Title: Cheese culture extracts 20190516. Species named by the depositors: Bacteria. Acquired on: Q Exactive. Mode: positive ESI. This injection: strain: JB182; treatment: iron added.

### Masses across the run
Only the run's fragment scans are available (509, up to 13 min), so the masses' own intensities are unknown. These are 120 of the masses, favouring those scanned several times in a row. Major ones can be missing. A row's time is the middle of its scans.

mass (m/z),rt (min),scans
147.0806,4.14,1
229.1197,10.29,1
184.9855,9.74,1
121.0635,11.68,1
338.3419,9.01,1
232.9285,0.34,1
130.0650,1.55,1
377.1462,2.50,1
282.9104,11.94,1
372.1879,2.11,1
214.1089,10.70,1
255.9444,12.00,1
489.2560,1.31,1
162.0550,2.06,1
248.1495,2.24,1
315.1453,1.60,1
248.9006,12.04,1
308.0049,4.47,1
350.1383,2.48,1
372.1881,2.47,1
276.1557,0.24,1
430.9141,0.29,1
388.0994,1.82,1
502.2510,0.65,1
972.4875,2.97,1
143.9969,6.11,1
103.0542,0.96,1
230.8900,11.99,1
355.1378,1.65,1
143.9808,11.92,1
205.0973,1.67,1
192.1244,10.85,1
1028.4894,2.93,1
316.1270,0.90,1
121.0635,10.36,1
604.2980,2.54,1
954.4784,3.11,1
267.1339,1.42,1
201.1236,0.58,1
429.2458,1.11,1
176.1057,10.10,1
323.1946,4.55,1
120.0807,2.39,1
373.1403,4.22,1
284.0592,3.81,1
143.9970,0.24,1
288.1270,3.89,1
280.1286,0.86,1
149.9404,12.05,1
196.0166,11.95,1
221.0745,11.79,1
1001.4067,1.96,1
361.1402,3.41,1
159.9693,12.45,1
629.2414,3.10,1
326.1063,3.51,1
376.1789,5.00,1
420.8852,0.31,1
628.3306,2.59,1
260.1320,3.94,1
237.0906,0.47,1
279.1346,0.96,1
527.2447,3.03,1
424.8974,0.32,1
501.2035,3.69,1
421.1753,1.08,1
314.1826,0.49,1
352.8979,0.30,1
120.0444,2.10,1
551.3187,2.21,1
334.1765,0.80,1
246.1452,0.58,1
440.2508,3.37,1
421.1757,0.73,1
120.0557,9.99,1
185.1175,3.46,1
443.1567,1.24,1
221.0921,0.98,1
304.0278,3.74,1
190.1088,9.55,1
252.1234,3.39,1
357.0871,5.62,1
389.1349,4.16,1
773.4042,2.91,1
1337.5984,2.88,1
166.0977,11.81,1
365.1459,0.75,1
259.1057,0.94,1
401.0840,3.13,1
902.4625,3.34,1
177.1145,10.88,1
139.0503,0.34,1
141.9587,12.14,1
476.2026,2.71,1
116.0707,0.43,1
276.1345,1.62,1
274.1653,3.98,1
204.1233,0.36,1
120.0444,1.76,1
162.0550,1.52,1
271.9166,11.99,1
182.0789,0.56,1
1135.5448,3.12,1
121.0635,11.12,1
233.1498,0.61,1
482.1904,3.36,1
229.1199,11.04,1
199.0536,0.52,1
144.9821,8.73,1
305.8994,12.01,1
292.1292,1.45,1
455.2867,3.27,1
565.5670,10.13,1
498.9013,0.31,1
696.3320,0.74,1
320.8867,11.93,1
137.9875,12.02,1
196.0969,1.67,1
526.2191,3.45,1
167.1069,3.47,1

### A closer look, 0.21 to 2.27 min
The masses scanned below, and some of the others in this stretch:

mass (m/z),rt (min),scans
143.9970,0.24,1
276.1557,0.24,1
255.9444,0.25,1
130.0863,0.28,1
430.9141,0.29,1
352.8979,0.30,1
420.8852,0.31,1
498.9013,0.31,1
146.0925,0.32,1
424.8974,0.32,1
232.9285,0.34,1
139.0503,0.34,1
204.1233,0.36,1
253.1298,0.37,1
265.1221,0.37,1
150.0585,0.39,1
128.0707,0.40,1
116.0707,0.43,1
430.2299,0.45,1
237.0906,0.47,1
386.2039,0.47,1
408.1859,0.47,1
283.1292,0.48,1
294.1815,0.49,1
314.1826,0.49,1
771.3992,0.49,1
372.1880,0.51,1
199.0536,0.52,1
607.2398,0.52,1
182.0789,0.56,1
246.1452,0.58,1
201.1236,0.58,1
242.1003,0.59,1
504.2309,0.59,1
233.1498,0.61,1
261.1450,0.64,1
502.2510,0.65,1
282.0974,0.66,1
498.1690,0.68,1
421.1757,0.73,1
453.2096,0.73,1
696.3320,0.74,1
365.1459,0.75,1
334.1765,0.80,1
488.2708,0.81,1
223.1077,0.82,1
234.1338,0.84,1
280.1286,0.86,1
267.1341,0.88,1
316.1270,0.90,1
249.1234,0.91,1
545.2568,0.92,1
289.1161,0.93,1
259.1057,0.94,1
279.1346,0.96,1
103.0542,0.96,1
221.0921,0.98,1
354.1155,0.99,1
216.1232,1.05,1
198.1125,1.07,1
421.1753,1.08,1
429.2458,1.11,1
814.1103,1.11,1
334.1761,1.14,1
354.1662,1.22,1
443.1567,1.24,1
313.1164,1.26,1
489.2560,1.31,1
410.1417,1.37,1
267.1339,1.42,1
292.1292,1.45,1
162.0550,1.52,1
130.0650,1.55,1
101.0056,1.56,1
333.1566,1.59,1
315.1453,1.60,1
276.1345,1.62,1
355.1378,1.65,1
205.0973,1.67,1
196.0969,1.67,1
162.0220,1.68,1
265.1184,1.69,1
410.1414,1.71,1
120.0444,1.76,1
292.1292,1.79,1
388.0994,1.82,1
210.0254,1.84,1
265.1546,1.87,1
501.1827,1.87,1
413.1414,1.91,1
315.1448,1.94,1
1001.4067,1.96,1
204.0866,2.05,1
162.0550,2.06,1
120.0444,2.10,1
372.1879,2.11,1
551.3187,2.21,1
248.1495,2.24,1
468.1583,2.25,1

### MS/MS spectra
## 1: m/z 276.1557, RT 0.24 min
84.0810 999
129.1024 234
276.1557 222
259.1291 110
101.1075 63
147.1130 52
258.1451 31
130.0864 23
[M+H]+ of C11H21N3O5; a weak lead is lysylglutamic acid, NCCCCC(N)C(=O)NC(CCC(=O)O)C(=O)O or something close to it. Confidence 0.53. Class: Carboxylic acids and derivatives.
Assigned peaks: 276.1557 = C11H22N3O5+ precursor | 259.1291 = C11H19N2O5+ | 147.1130 = C6H15N2O2+ | 129.1024 = C6H13N2O+ | 101.1075 = C5H13N2+ | 84.0810 = C5H10N+

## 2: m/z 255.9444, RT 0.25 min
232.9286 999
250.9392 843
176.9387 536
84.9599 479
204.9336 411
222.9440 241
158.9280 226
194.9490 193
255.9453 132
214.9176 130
Reads as inorganic or metal-containing ion. Confidence 0.80.

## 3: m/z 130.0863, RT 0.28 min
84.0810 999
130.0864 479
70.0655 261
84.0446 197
Tentatively Pipecolic acid, O=C(O)C1CCCCN1 (C6H11NO2, [M+H]+). Confidence 0.69. Class: Carboxylic acids and derivatives.
Chance of each structure for C6H11NO2 [M+H]+: Pipecolic acid, O=C(O)C1CCCCN1, p=0.69 | none of these, p=0.31
Assigned peaks: 130.0864 = C6H12NO2+ precursor | 84.0810 = C5H10N+ | 84.0446 = C4H6NO+ | 70.0655 = C4H8N+

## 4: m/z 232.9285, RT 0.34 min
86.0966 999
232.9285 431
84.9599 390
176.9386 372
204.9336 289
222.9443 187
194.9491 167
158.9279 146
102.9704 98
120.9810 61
Reads as inorganic or metal-containing ion. Confidence 0.80.

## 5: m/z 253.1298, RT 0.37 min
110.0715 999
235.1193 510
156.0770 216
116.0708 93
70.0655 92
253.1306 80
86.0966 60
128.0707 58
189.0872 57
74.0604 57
[M+H]+ of C11H16N4O3; a weak lead is Histidylproline, NC(Cc1c[nH]cn1)C(=O)N1CCCC1C(=O)O or something close to it. Confidence 0.53. Class: Carboxylic acids and derivatives.
Assigned peaks: 253.1306 = C11H17N4O3+ precursor | 235.1193 = C11H15N4O2+ | 156.0770 = C6H10N3O2+ | 128.0707 = C6H10NO2+ | 116.0708 = C5H10NO2+ | 110.0715 = C5H8N3+ | 86.0966 = C5H12N+ | 74.0604 = C3H8NO+ | 70.0655 = C4H8N+

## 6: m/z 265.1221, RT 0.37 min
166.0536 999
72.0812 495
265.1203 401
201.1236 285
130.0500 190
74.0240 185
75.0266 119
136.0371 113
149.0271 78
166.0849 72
[M+H]+ of C10H20N2O4S; a weak lead is CC(C)C(N)C(=O)NC(CC[S+](C)[O-])C(=O)O or something close to it. Confidence 0.63. Class: Carboxylic acids and derivatives.
Assigned peaks: 265.1203 = C10H21N2O4S+ precursor | 201.1236 = C9H17N2O3+ | 166.0536 = C5H12NO3S+ | 149.0271 = C5H9O3S+ | 130.0500 = C5H8NO3+ | 75.0266 = C3H7S+ | 74.0240 = C2H4NO2+ | 72.0812 = C4H10N+

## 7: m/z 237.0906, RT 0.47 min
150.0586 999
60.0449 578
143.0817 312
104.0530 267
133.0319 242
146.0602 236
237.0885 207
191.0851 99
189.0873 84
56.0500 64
[M+H]+ of C8H16N2O4S; a weak lead is Serylmethionine, CSCCC(NC(=O)C(N)CO)C(=O)O or something close to it. Confidence 0.54. Class: Carboxylic acids and derivatives.
Assigned peaks: 237.0885 = C8H17N2O4S+ precursor | 191.0851 = C7H15N2O2S+ | 189.0873 = C7H13N2O4+ | 150.0586 = C5H12NO2S+ | 143.0817 = C6H11N2O2+ | 133.0319 = C5H9O2S+ | 104.0530 = C4H10NS+ | 60.0449 = C2H6NO+ | 56.0500 = C3H6N+

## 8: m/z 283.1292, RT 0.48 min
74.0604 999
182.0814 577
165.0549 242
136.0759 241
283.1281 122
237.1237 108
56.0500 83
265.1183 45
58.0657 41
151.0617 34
Likely Thr-Tyr, CC(O)C(N)C(=O)NC(Cc1ccc(O)cc1)C(=O)O or a close isomer (C13H18N2O5, [M+H]+). Confidence 0.76. Class: Carboxylic acids and derivatives.
Assigned peaks: 283.1281 = C13H19N2O5+ precursor | 265.1183 = C13H17N2O4+ | 237.1237 = C12H17N2O3+ | 182.0814 = C9H12NO3+ | 165.0549 = C9H9O3+ | 136.0759 = C8H10NO+ | 74.0604 = C3H8NO+ | 58.0657 = C3H8N+ | 56.0500 = C3H6N+

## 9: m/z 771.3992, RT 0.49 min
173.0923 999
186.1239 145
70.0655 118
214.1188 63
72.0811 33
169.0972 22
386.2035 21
C32H55N10O12+; most likely C16H27N5O6 as [2M+H]+. No structure assigned. This ion alone may not settle the call. Confidence 0.74.
Assigned peaks: 214.1188 = C9H16N3O3+ | 186.1239 = C8H16N3O2+ | 173.0923 = C7H13N2O3+ | 70.0655 = C4H8N+

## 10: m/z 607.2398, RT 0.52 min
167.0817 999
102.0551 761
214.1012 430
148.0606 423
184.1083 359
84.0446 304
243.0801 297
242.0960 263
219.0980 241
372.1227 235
Likely CSCCC(NC(=O)C(N)CCC(N)=O)C(=O)NC(CCC(=O)O)C(=O)NC(C)C(=O)NC(CCC(=O)O)C(=O)O or a close isomer (C23H38N6O11S, [M+H]+). Confidence 0.71.
Assigned peaks: 372.1227 = C15H22N3O6S+ | 219.0980 = C8H15N2O5+ | 214.1012 = C9H16N3OS+ | 184.1083 = C8H14N3O2+ | 167.0817 = C8H11N2O2+ | 148.0606 = C5H10NO4+ | 102.0551 = C4H8NO2+ | 84.0446 = C4H6NO+

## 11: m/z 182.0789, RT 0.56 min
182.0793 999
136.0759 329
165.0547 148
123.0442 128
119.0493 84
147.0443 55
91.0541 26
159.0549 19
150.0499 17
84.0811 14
No formula scored well. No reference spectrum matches.

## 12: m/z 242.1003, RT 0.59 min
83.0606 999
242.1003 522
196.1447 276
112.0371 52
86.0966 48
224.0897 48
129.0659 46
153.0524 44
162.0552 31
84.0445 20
Ion formula C9H17NNaO5+; adduct and structure open.

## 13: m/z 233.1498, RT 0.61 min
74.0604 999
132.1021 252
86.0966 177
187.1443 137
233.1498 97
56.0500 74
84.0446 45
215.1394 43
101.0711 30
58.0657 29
C10H21N2O4+; most likely C10H20N2O4 as [M+H]+. No structure assigned. Confidence 0.99. Class: Carboxylic acids and derivatives.
Assigned peaks: 233.1498 = C10H21N2O4+ precursor | 215.1394 = C10H19N2O3+ | 187.1443 = C9H19N2O2+ | 132.1021 = C6H14NO2+ | 86.0966 = C5H12N+ | 84.0446 = C4H6NO+ | 74.0604 = C3H8NO+ | 56.0500 = C3H6N+

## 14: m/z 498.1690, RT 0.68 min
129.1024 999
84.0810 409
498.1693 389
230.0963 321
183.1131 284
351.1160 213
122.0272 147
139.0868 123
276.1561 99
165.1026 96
Low-mass fragments fit 165.1026 C9H13N2O+, 139.0868 C7H11N2O+, 129.1024 C6H13N2O+, 84.0810 C5H10N+. Often a marker: 84.0810 (lysine or pipecolate immonium); isomers are possible. Candidate ion formulas, none certain: C25H28N3O6S+ 0.36. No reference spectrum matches.

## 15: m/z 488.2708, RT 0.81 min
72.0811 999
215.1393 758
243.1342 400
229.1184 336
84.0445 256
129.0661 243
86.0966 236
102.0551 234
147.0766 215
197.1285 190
Low-mass fragments fit 147.0766 C5H11N2O3+, 129.0661 C5H9N2O2+, 102.0551 C4H8NO2+, 86.0966 C5H12N+, 84.0445 C4H6NO+, 72.0811 C4H10N+. Often a marker: 86.0966 (leucine or isoleucine immonium), 84.0445 (glutamate or glutamine fragment); isomers are possible. No formula scored well. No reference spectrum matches.

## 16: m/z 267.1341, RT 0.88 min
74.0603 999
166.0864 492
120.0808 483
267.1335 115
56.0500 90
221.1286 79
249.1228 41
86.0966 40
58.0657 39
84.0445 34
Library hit: H-Thr-Phe-OH; C13H18N2O4; [M+H]+; OC(=O)C(Cc1ccccc1)NC(=O)C(N)C(C)O. Belongs to Organic acids and derivatives / Carboxylic acids and derivatives.
Assigned peaks: 267.1335 = C13H19N2O4+ precursor | 249.1228 = C13H17N2O3+ | 221.1286 = C12H17N2O2+ | 166.0864 = C9H12NO2+ from *NC(Cc1ccccc1)C(=O)O | 120.0808 = C8H10N+ phenylalanine immonium | 86.0966 = C5H12N+ | 84.0445 = C4H6NO+ | 74.0603 = C3H8NO+ | 58.0657 = C3H8N+ | 56.0500 = C3H6N+

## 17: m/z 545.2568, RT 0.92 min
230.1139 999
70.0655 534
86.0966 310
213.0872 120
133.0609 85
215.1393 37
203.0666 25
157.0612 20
Tentative composition C22H37N6O10+. Confidence 0.72.
Assigned peaks: 230.1139 = C9H16N3O4+ | 213.0872 = C9H13N2O4+ | 133.0609 = C4H9N2O3+ | 86.0966 = C5H12N+ | 70.0655 = C4H8N+

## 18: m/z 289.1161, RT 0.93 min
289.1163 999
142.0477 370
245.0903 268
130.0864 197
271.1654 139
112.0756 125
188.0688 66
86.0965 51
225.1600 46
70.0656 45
Appears at about the same time as scan 16, and together they fit one molecule, C13H18N2O4, as [M+H]+ there and [M+Na]+ here. Likely H-Thr-Phe-OH, CC(O)C(N)C(=O)NC(Cc1ccccc1)C(=O)O or a close isomer (C13H18N2O4, [M+Na]+). Confidence 0.86. Class: Carboxylic acids and derivatives. This ion alone may not settle the call.
Assigned peaks: 289.1163 = C13H18N2NaO4+ precursor | 245.0903 = C11H14N2NaO3+ | 188.0688 = C9H11NNaO2+ | 142.0477 = C4H9NNaO3+ | 130.0864 = C6H12NO2+ | 112.0756 = C6H10NO+ | 86.0965 = C5H12N+ | 70.0656 = C4H8N+

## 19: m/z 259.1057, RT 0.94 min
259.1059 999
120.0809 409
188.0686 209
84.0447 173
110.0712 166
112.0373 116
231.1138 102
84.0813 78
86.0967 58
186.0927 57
Low-mass fragments fit 120.0809 C8H10N+, 110.0712 C5H8N3+, 86.0967 C5H12N+, 84.0813 C5H10N+, 84.0447 C4H6NO+. Often a marker: 120.0809 (phenylalanine immonium), 110.0712 (histidine immonium), 84.0813 (lysine or pipecolate immonium); isomers are possible. No formula scored well. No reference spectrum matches.

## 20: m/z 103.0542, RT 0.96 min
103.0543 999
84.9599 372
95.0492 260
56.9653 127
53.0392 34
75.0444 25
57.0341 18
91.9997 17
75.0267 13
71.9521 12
Tentative composition C8H7+. May be an in-source fragment.

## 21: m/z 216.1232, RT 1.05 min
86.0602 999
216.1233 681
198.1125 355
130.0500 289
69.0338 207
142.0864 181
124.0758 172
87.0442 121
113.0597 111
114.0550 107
Level 3: related to the [M+H-H2O]+ ion of pantothenic acid, CC(C)(CO)C(O)C(O)=NCCC(=O)O, with +CH2 (+14.0157 Da). 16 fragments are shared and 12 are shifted. Ion formula C10H18NO4+. Reads as one more CH2 (methylated form or homolog). The formula is firmer than the structure.
Assigned peaks: 216.1233 = C10H18NO4+ precursor | 198.1125 = C10H16NO3+ | 142.0864 = C7H12NO2+ | 130.0500 = C5H8NO3+ | 124.0758 = C7H10NO+ | 114.0550 = C5H8NO2+ | 113.0597 = C6H9O2+ | 87.0442 = C4H7O2+ | 86.0602 = C4H8NO+ | 69.0338 = C4H5O+

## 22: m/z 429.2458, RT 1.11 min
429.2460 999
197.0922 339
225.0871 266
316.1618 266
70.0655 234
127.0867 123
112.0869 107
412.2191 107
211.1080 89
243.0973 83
Losses from the precursor: NH3 to 412.2191. Low-mass fragments fit 127.0867 C6H11N2O+, 112.0869 C5H10N3+, 70.0655 C4H8N+. Often a marker: 70.0655 (proline immonium); isomers are possible. No formula scored well. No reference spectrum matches.

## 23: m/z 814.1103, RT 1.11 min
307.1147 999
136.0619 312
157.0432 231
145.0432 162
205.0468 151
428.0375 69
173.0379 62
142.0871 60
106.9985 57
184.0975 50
Tentatively CSSCCNC(=O)CCNC(=O)C(O)C(C)(C)COP(=O)(O)OP(=O)(O)OCC1OC(n2cnc3c(N)ncnc32)C(O)C1OP(=O)(O)O (C22H38N7O16P3S2, [M+H]+). Confidence 0.65.
Chance of each structure for C22H38N7O16P3S2 [M+H]+: CSSCCNC(=O)CCNC(=O)C(O)C(C)(C)COP(=O)(O)OP(=O)(O)OCC1OC(n2cnc3c(N)ncnc32)C(O)C1OP(=O)(O)O, p=0.65 | none of these, p=0.35
Assigned peaks: 157.0432 = C6H9N2OS+ | 145.0432 = C5H9N2OS+ | 142.0871 = C7H12NO2+ | 136.0619 = C5H6N5+

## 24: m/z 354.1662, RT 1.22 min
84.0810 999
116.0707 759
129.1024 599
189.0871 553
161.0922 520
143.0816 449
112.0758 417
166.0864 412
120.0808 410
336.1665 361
Likely Ser-Thr-Phe, CC(O)C(NC(=O)C(N)CO)C(=O)NC(Cc1ccccc1)C(=O)O or a close isomer (C16H23N3O6, [M+H]+). Confidence 0.70. Class: Polypeptides.
Assigned peaks: 189.0871 = C7H13N2O4+ | 166.0864 = C9H12NO2+ | 161.0922 = C6H13N2O3+ | 143.0816 = C6H11N2O2+ | 129.1024 = C6H13N2O+ | 120.0808 = C8H10N+ | 116.0707 = C5H10NO2+ | 112.0758 = C6H10NO+ | 84.0810 = C5H10N+

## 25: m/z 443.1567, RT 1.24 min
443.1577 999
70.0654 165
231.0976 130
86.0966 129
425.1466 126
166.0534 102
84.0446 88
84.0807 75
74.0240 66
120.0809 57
Tentative composition C16H28N4NaO7S+. This ion alone may not settle the call. Confidence 0.70.
Assigned peaks: 443.1577 = C16H28N4NaO7S+ precursor | 425.1466 = C16H26N4NaO6S+ | 231.0976 = C9H15N2O5+ | 166.0534 = C5H12NO3S+ | 120.0809 = C8H10N+ | 86.0966 = C5H12N+ | 84.0807 = C5H10N+ | 84.0446 = C4H6NO+ | 74.0240 = C2H4NO2+ | 70.0654 = C4H8N+

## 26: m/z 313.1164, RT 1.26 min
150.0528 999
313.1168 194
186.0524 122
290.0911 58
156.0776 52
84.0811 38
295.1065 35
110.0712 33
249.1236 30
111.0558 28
Candidate ion formulas, none certain: C10H22N2O7P+ 0.26; C15H18N2NaO4+ 0.10. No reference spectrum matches.

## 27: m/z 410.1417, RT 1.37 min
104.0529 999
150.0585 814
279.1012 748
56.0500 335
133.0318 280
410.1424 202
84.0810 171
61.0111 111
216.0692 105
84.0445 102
[M+H]+ of C15H27N3O6S2; a weak lead is Glu-Met-Met, CSCCC(NC(=O)C(CCSC)NC(=O)C(N)CCC(=O)O)C(=O)O or something close to it. Confidence 0.51. Class: Carboxylic acids and derivatives.
Assigned peaks: 410.1424 = C15H28N3O6S2+ precursor | 279.1012 = C10H19N2O5S+ | 216.0692 = C9H14NO3S+ | 150.0585 = C5H12NO2S+ | 133.0318 = C5H9O2S+ | 104.0529 = C4H10NS+ | 84.0810 = C5H10N+ | 84.0445 = C4H6NO+ | 61.0111 = C2H5S+ | 56.0500 = C3H6N+

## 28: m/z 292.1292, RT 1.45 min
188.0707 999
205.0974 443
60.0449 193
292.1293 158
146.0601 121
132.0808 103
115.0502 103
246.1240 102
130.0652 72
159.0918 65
Likely NC(CO)C(=O)NC(Cc1c[nH]c2ccccc12)C(=O)O or a close isomer (C14H17N3O4, [M+H]+). Confidence 0.74. Class: Carboxylic acids and derivatives.
Assigned peaks: 292.1293 = C14H18N3O4+ precursor | 246.1240 = C13H16N3O2+ | 205.0974 = C11H13N2O2+ | 188.0707 = C11H10NO2+ | 159.0918 = C10H11N2+ | 146.0601 = C9H8NO+ | 132.0808 = C9H10N+ | 130.0652 = C9H8N+ | 115.0502 = C4H7N2O2+ | 60.0449 = C2H6NO+

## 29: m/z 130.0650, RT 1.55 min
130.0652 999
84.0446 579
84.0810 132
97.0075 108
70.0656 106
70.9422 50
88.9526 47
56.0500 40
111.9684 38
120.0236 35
Tentative composition C9H8N+.

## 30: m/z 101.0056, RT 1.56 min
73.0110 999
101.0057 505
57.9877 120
Tentative composition C4H5OS+. Confidence 0.79.
Chance of each structure for C4H6O2S [M+H-H2O]+: 3-Methylthioacrylic acid, CSC=CC(=O)O, p=0.11 | none of these, p=0.89
Assigned peaks: 101.0057 = C4H5OS+ precursor | 73.0110 = C3H5S+

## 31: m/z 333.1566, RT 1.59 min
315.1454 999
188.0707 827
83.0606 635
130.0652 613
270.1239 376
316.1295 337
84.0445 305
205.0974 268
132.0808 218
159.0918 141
[M+H]+ of C16H20N4O4; a weak lead is Glutaminyl-tryptophan, NC(=O)CCC(N)C(=O)NC(Cc1c[nH]c2ccccc12)C(=O)O or something close to it. Confidence 0.65. Class: Carboxylic acids and derivatives.
Assigned peaks: 316.1295 = C16H18N3O4+ | 315.1454 = C16H19N4O3+ | 270.1239 = C15H16N3O2+ | 205.0974 = C11H13N2O2+ | 188.0707 = C11H10NO2+ | 159.0918 = C10H11N2+ | 132.0808 = C9H10N+ | 130.0652 = C9H8N+ | 84.0445 = C4H6NO+ | 83.0606 = C4H7N2+

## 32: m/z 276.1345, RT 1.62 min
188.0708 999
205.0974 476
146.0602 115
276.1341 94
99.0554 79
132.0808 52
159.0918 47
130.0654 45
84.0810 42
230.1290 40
Likely Alanyl-tryptophan, CC(N)C(=O)NC(Cc1c[nH]c2ccccc12)C(=O)O or a close isomer (C14H17N3O3, [M+H]+). Confidence 0.74. Class: Carboxylic acids and derivatives.
Assigned peaks: 276.1341 = C14H18N3O3+ precursor | 205.0974 = C11H13N2O2+ | 188.0708 = C11H10NO2+ | 159.0918 = C10H11N2+ | 146.0602 = C9H8NO+ | 132.0808 = C9H10N+ | 130.0654 = C9H8N+ | 99.0554 = C4H7N2O+ | 84.0810 = C5H10N+

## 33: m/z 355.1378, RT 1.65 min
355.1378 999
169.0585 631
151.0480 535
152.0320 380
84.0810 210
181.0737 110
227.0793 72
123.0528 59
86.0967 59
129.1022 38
Elutes with scan 31, and together they fit one molecule, C16H20N4O4, as [M+H]+ there and [M+Na]+ here. [M+Na]+ of C16H20N4O4; a weak lead is Glutaminyl-tryptophan, NC(=O)CCC(N)C(=O)NC(Cc1c[nH]c2ccccc12)C(=O)O or something close to it. Confidence 0.52. Class: Carboxylic acids and derivatives. This ion alone may not settle the call.
Assigned peaks: 355.1378 = C16H20N4NaO4+ precursor | 227.0793 = C11H12N2NaO2+ | 181.0737 = C10H10N2Na+ | 169.0585 = C5H10N2NaO3+ | 152.0320 = C5H7NNaO3+ | 151.0480 = C5H8N2NaO2+ | 129.1022 = C6H13N2O+ | 123.0528 = C4H8N2NaO+ | 86.0967 = C5H12N+ | 84.0810 = C5H10N+

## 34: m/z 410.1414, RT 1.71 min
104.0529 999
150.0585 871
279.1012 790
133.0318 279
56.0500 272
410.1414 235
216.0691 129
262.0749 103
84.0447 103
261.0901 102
[M+H]+ of C15H27N3O6S2; a weak lead is Glu-Met-Met, CSCCC(NC(=O)C(CCSC)NC(=O)C(N)CCC(=O)O)C(=O)O or something close to it. Confidence 0.51. Class: Carboxylic acids and derivatives.
Assigned peaks: 410.1414 = C15H28N3O6S2+ precursor | 279.1012 = C10H19N2O5S+ | 262.0749 = C10H16NO5S+ | 261.0901 = C10H17N2O4S+ | 216.0691 = C9H14NO3S+ | 150.0585 = C5H12NO2S+ | 133.0318 = C5H9O2S+ | 104.0529 = C4H10NS+ | 84.0447 = C4H6NO+ | 56.0500 = C3H6N+

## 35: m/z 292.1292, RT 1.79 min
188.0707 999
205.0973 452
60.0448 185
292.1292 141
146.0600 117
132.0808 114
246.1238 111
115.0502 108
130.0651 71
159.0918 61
Likely NC(CO)C(=O)NC(Cc1c[nH]c2ccccc12)C(=O)O or a close isomer (C14H17N3O4, [M+H]+). Confidence 0.74. Class: Carboxylic acids and derivatives.
Assigned peaks: 292.1292 = C14H18N3O4+ precursor | 246.1238 = C13H16N3O2+ | 205.0973 = C11H13N2O2+ | 188.0707 = C11H10NO2+ | 159.0918 = C10H11N2+ | 146.0600 = C9H8NO+ | 132.0808 = C9H10N+ | 130.0651 = C9H8N+ | 115.0502 = C4H7N2O2+ | 60.0448 = C2H6NO+

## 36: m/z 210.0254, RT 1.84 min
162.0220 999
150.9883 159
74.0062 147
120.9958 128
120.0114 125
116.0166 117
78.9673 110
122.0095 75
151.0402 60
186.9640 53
Tentatively 2-acetamido-3-(methyldisulfanyl)propanoic acid, CSSCC(NC(C)=O)C(=O)O (C6H11NO3S2, [M+H]+). Confidence 0.64. Class: Carboxylic acids and derivatives.
Chance of each structure for C6H11NO3S2 [M+H]+: 2-acetamido-3-(methyldisulfanyl)propanoic acid, CSSCC(NC(C)=O)C(=O)O, p=0.64 | none of these, p=0.36
Assigned peaks: 162.0220 = C5H8NO3S+ | 150.9883 = C4H7O2S2+ | 122.0095 = C3H8NS2+ | 120.9958 = C3H5O3S+ | 120.0114 = C3H6NO2S+ | 116.0166 = C4H6NOS+ | 78.9673 = CH3S2+ | 74.0062 = C2H4NS+

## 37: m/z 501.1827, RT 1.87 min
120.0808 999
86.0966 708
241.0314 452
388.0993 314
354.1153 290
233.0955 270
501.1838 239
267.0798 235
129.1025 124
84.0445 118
Low-mass fragments fit 129.1025 C6H13N2O+, 120.0808 C8H10N+, 86.0966 C5H12N+, 84.0445 C4H6NO+. Often a marker: 120.0808 (phenylalanine immonium), 86.0966 (leucine or isoleucine immonium); isomers are possible. No formula scored well. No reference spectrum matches.

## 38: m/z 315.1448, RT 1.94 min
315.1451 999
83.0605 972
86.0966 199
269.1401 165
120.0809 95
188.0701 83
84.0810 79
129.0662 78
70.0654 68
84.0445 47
C16H19N4O3+; most likely C16H18N4O3 as [M+H]+. No structure assigned. Confidence 0.90. Class: Carboxylic acids and derivatives.
Chance of each structure: NC1=NC(C(=O)NC(Cc2c[nH]c3ccccc23)C(=O)O)CC1 as [M+H]+ (in silico), p=0.07 | Glutaminyl-tryptophan, NC(=O)CCC(N)C(=O)NC(Cc1c[nH]c2ccccc12)C(=O)O as [M+H-H2O]+, p=0.04 | none of these, p=0.89
Assigned peaks: 315.1451 = C16H19N4O3+ precursor | 269.1401 = C15H17N4O+ | 188.0701 = C11H10NO2+ | 129.0662 = C5H9N2O2+ | 120.0809 = C8H10N+ | 86.0966 = C5H12N+ | 84.0810 = C5H10N+ | 84.0445 = C4H6NO+ | 83.0605 = C4H7N2+ | 70.0654 = C4H8N+

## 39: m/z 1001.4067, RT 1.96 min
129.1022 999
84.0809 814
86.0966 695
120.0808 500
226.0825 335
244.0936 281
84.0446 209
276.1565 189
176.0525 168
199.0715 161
Low-mass fragments fit 129.1022 C6H13N2O+, 120.0808 C8H10N+, 86.0966 C5H12N+, 84.0809 C5H10N+, 84.0446 C4H6NO+. Often a marker: 120.0808 (phenylalanine immonium), 86.0966 (leucine or isoleucine immonium), 84.0809 (lysine or pipecolate immonium); isomers are possible. No formula scored well. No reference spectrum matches.

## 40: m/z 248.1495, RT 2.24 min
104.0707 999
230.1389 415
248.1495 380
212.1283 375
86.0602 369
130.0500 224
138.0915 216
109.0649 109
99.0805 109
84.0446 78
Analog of Hopantenic acid (CC(C)(CO)C(O)C(=O)NCCCC(=O)O); mass difference +14.0157, +CH2. (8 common, 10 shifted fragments) Formula C11H21NO5, [M+H]+. Likely change: one more CH2 (methylated form or homolog). Treat the relationship as a lead only.
Assigned peaks: 248.1495 = C11H22NO5+ precursor | 230.1389 = C11H20NO4+ | 212.1283 = C11H18NO3+ | 130.0500 = C5H8NO3+ | 109.0649 = C7H9O+ | 104.0707 = C4H10NO2+ | 99.0805 = C6H11O+ | 86.0602 = C4H8NO+ | 84.0446 = C4H6NO+

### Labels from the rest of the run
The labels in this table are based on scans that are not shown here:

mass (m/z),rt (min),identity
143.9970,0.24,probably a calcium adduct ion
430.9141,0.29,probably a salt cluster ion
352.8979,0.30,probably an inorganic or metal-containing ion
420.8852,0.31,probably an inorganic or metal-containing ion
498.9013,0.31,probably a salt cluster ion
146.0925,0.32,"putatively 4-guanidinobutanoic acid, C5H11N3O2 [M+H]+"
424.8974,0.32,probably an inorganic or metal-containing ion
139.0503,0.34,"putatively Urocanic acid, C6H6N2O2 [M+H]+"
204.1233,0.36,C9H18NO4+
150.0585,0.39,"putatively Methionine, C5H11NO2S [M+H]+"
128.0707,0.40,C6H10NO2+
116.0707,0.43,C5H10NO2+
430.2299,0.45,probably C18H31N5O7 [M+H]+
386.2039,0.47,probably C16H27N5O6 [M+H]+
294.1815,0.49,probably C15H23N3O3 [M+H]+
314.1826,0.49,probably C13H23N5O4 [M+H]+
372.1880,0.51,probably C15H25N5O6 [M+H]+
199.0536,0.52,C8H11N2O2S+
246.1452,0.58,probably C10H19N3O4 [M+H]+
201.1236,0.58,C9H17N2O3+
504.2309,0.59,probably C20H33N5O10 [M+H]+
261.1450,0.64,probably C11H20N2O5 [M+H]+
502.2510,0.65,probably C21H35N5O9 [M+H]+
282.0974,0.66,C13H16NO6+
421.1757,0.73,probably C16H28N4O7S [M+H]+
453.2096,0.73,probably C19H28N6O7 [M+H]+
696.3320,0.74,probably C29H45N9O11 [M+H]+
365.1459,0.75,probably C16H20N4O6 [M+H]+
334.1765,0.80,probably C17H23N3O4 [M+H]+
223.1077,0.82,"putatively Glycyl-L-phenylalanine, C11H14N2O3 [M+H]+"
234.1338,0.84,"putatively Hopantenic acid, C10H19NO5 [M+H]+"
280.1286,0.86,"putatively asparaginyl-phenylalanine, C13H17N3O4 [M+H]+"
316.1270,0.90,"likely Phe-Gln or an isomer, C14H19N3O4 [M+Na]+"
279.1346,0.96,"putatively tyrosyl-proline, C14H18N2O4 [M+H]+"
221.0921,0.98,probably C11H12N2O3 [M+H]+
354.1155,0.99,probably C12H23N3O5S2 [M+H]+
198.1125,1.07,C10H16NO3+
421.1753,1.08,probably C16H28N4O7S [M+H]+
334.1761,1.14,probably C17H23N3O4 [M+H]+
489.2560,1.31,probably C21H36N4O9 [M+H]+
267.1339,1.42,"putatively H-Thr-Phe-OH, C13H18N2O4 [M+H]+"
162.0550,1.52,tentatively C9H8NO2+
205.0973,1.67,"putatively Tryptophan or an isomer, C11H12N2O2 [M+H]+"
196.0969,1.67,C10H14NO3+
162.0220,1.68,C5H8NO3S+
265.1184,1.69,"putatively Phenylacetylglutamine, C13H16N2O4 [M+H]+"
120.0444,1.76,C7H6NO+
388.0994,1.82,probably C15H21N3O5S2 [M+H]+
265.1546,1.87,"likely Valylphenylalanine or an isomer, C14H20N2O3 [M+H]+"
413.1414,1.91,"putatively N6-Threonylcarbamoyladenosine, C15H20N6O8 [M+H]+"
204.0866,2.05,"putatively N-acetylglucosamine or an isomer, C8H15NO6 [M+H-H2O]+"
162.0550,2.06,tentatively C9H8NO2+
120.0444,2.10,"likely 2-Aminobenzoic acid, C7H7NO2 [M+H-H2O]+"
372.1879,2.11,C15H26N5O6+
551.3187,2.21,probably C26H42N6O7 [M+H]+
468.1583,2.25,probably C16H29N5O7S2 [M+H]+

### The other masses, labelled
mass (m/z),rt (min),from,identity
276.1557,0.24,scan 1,"tentatively lysylglutamic acid or an isomer, C11H21N3O5 [M+H]+"
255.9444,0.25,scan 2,probably an inorganic or metal-containing ion
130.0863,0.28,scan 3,"tentatively Pipecolic acid, C6H11NO2 [M+H]+"
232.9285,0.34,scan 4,probably an inorganic or metal-containing ion
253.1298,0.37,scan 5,"tentatively Histidylproline or an isomer, C11H16N4O3 [M+H]+"
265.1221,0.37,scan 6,"tentatively CC(C)C(N)C(=O)NC(CC[S+](C)[O-])C(=O)O or an isomer, C10H20N2O4S [M+H]+"
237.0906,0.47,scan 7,"tentatively Serylmethionine or an isomer, C8H16N2O4S [M+H]+"
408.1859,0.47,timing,probably [M+Na]+ of the molecule that gives 386.2039 (C16H27N5O6)
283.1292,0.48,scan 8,"likely Thr-Tyr or an isomer, C13H18N2O5 [M+H]+"
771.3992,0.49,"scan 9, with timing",probably [2M+H]+ of the molecule that gives 386.2039 (C16H27N5O6)
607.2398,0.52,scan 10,"likely CSCCC(NC(=O)C(N)CCC(N)=O)C(=O)NC(CCC(=O)O)C(=O)NC(C)C(=O)NC(CCC(=O)O)C(=O)O or an isomer, C23H38N6O11S [M+H]+"
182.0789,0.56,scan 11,no label
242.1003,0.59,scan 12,probably C9H17NNaO5+
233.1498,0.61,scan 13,probably C10H20N2O4 [M+H]+
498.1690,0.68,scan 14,no label
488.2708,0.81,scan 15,no label
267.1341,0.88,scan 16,"putatively H-Thr-Phe-OH, C13H18N2O4 [M+H]+"
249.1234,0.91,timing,probably [M+H-H2O]+ of the molecule that gives 267.1341 (putatively H-Thr-Phe-OH)
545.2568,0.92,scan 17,tentatively C22H37N6O10+
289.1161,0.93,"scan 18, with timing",probably [M+Na]+ of the molecule that gives 267.1341 (putatively H-Thr-Phe-OH)
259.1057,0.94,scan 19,no label
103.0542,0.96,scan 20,tentatively C8H7+
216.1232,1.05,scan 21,C10H18NO4+
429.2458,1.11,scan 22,no label
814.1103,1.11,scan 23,"tentatively CSSCCNC(=O)CCNC(=O)C(O)C(C)(C)COP(=O)(O)OP(=O)(O)OCC1OC(n2cnc3c(N)ncnc32)C(O)C1OP(=O)(O)O, C22H38N7O16P3S2 [M+H]+"
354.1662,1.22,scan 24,"likely Ser-Thr-Phe or an isomer, C16H23N3O6 [M+H]+"
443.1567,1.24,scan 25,tentatively C16H28N4NaO7S+
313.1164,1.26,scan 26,no label
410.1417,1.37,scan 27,"tentatively Glu-Met-Met or an isomer, C15H27N3O6S2 [M+H]+"
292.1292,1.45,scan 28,"likely NC(CO)C(=O)NC(Cc1c[nH]c2ccccc12)C(=O)O or an isomer, C14H17N3O4 [M+H]+"
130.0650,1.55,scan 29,tentatively C9H8N+
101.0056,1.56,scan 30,tentatively C4H5OS+
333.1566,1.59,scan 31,"tentatively Glutaminyl-tryptophan or an isomer, C16H20N4O4 [M+H]+"
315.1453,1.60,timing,probably [M+H-H2O]+ of the molecule that gives 333.1566 (tentatively Glutaminyl-tryptophan or an isomer)
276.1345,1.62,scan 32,"likely Alanyl-tryptophan or an isomer, C14H17N3O3 [M+H]+"
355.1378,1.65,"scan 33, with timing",probably [M+Na]+ of the molecule that gives 333.1566 (tentatively Glutaminyl-tryptophan or an isomer)
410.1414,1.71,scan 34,"tentatively Glu-Met-Met or an isomer, C15H27N3O6S2 [M+H]+"
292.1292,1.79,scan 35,"likely NC(CO)C(=O)NC(Cc1c[nH]c2ccccc12)C(=O)O or an isomer, C14H17N3O4 [M+H]+"
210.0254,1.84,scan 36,"tentatively 2-acetamido-3-(methyldisulfanyl)propanoic acid, C6H11NO3S2 [M+H]+"
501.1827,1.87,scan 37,no label
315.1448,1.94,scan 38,probably C16H18N4O3 [M+H]+
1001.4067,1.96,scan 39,no label
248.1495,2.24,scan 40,probably C11H21NO5 [M+H]+

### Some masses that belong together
- At 0.47 min, 3 masses probably come from one molecule, C16H27N5O6: 386.2039 [M+H]+, 408.1859 [M+Na]+ and 771.3992 [2M+H]+.
- At 0.88 min, 3 masses probably come from one molecule, putatively H-Thr-Phe-OH (C13H18N2O4): 267.1341 [M+H]+, 289.1161 [M+Na]+ and 249.1234 [M+H-H2O]+.
- At 1.59 min, 3 masses probably come from one molecule, tentatively Glutaminyl-tryptophan or an isomer (C16H20N4O4): 333.1566 [M+H]+, 355.1378 [M+Na]+ and 315.1453 [M+H-H2O]+.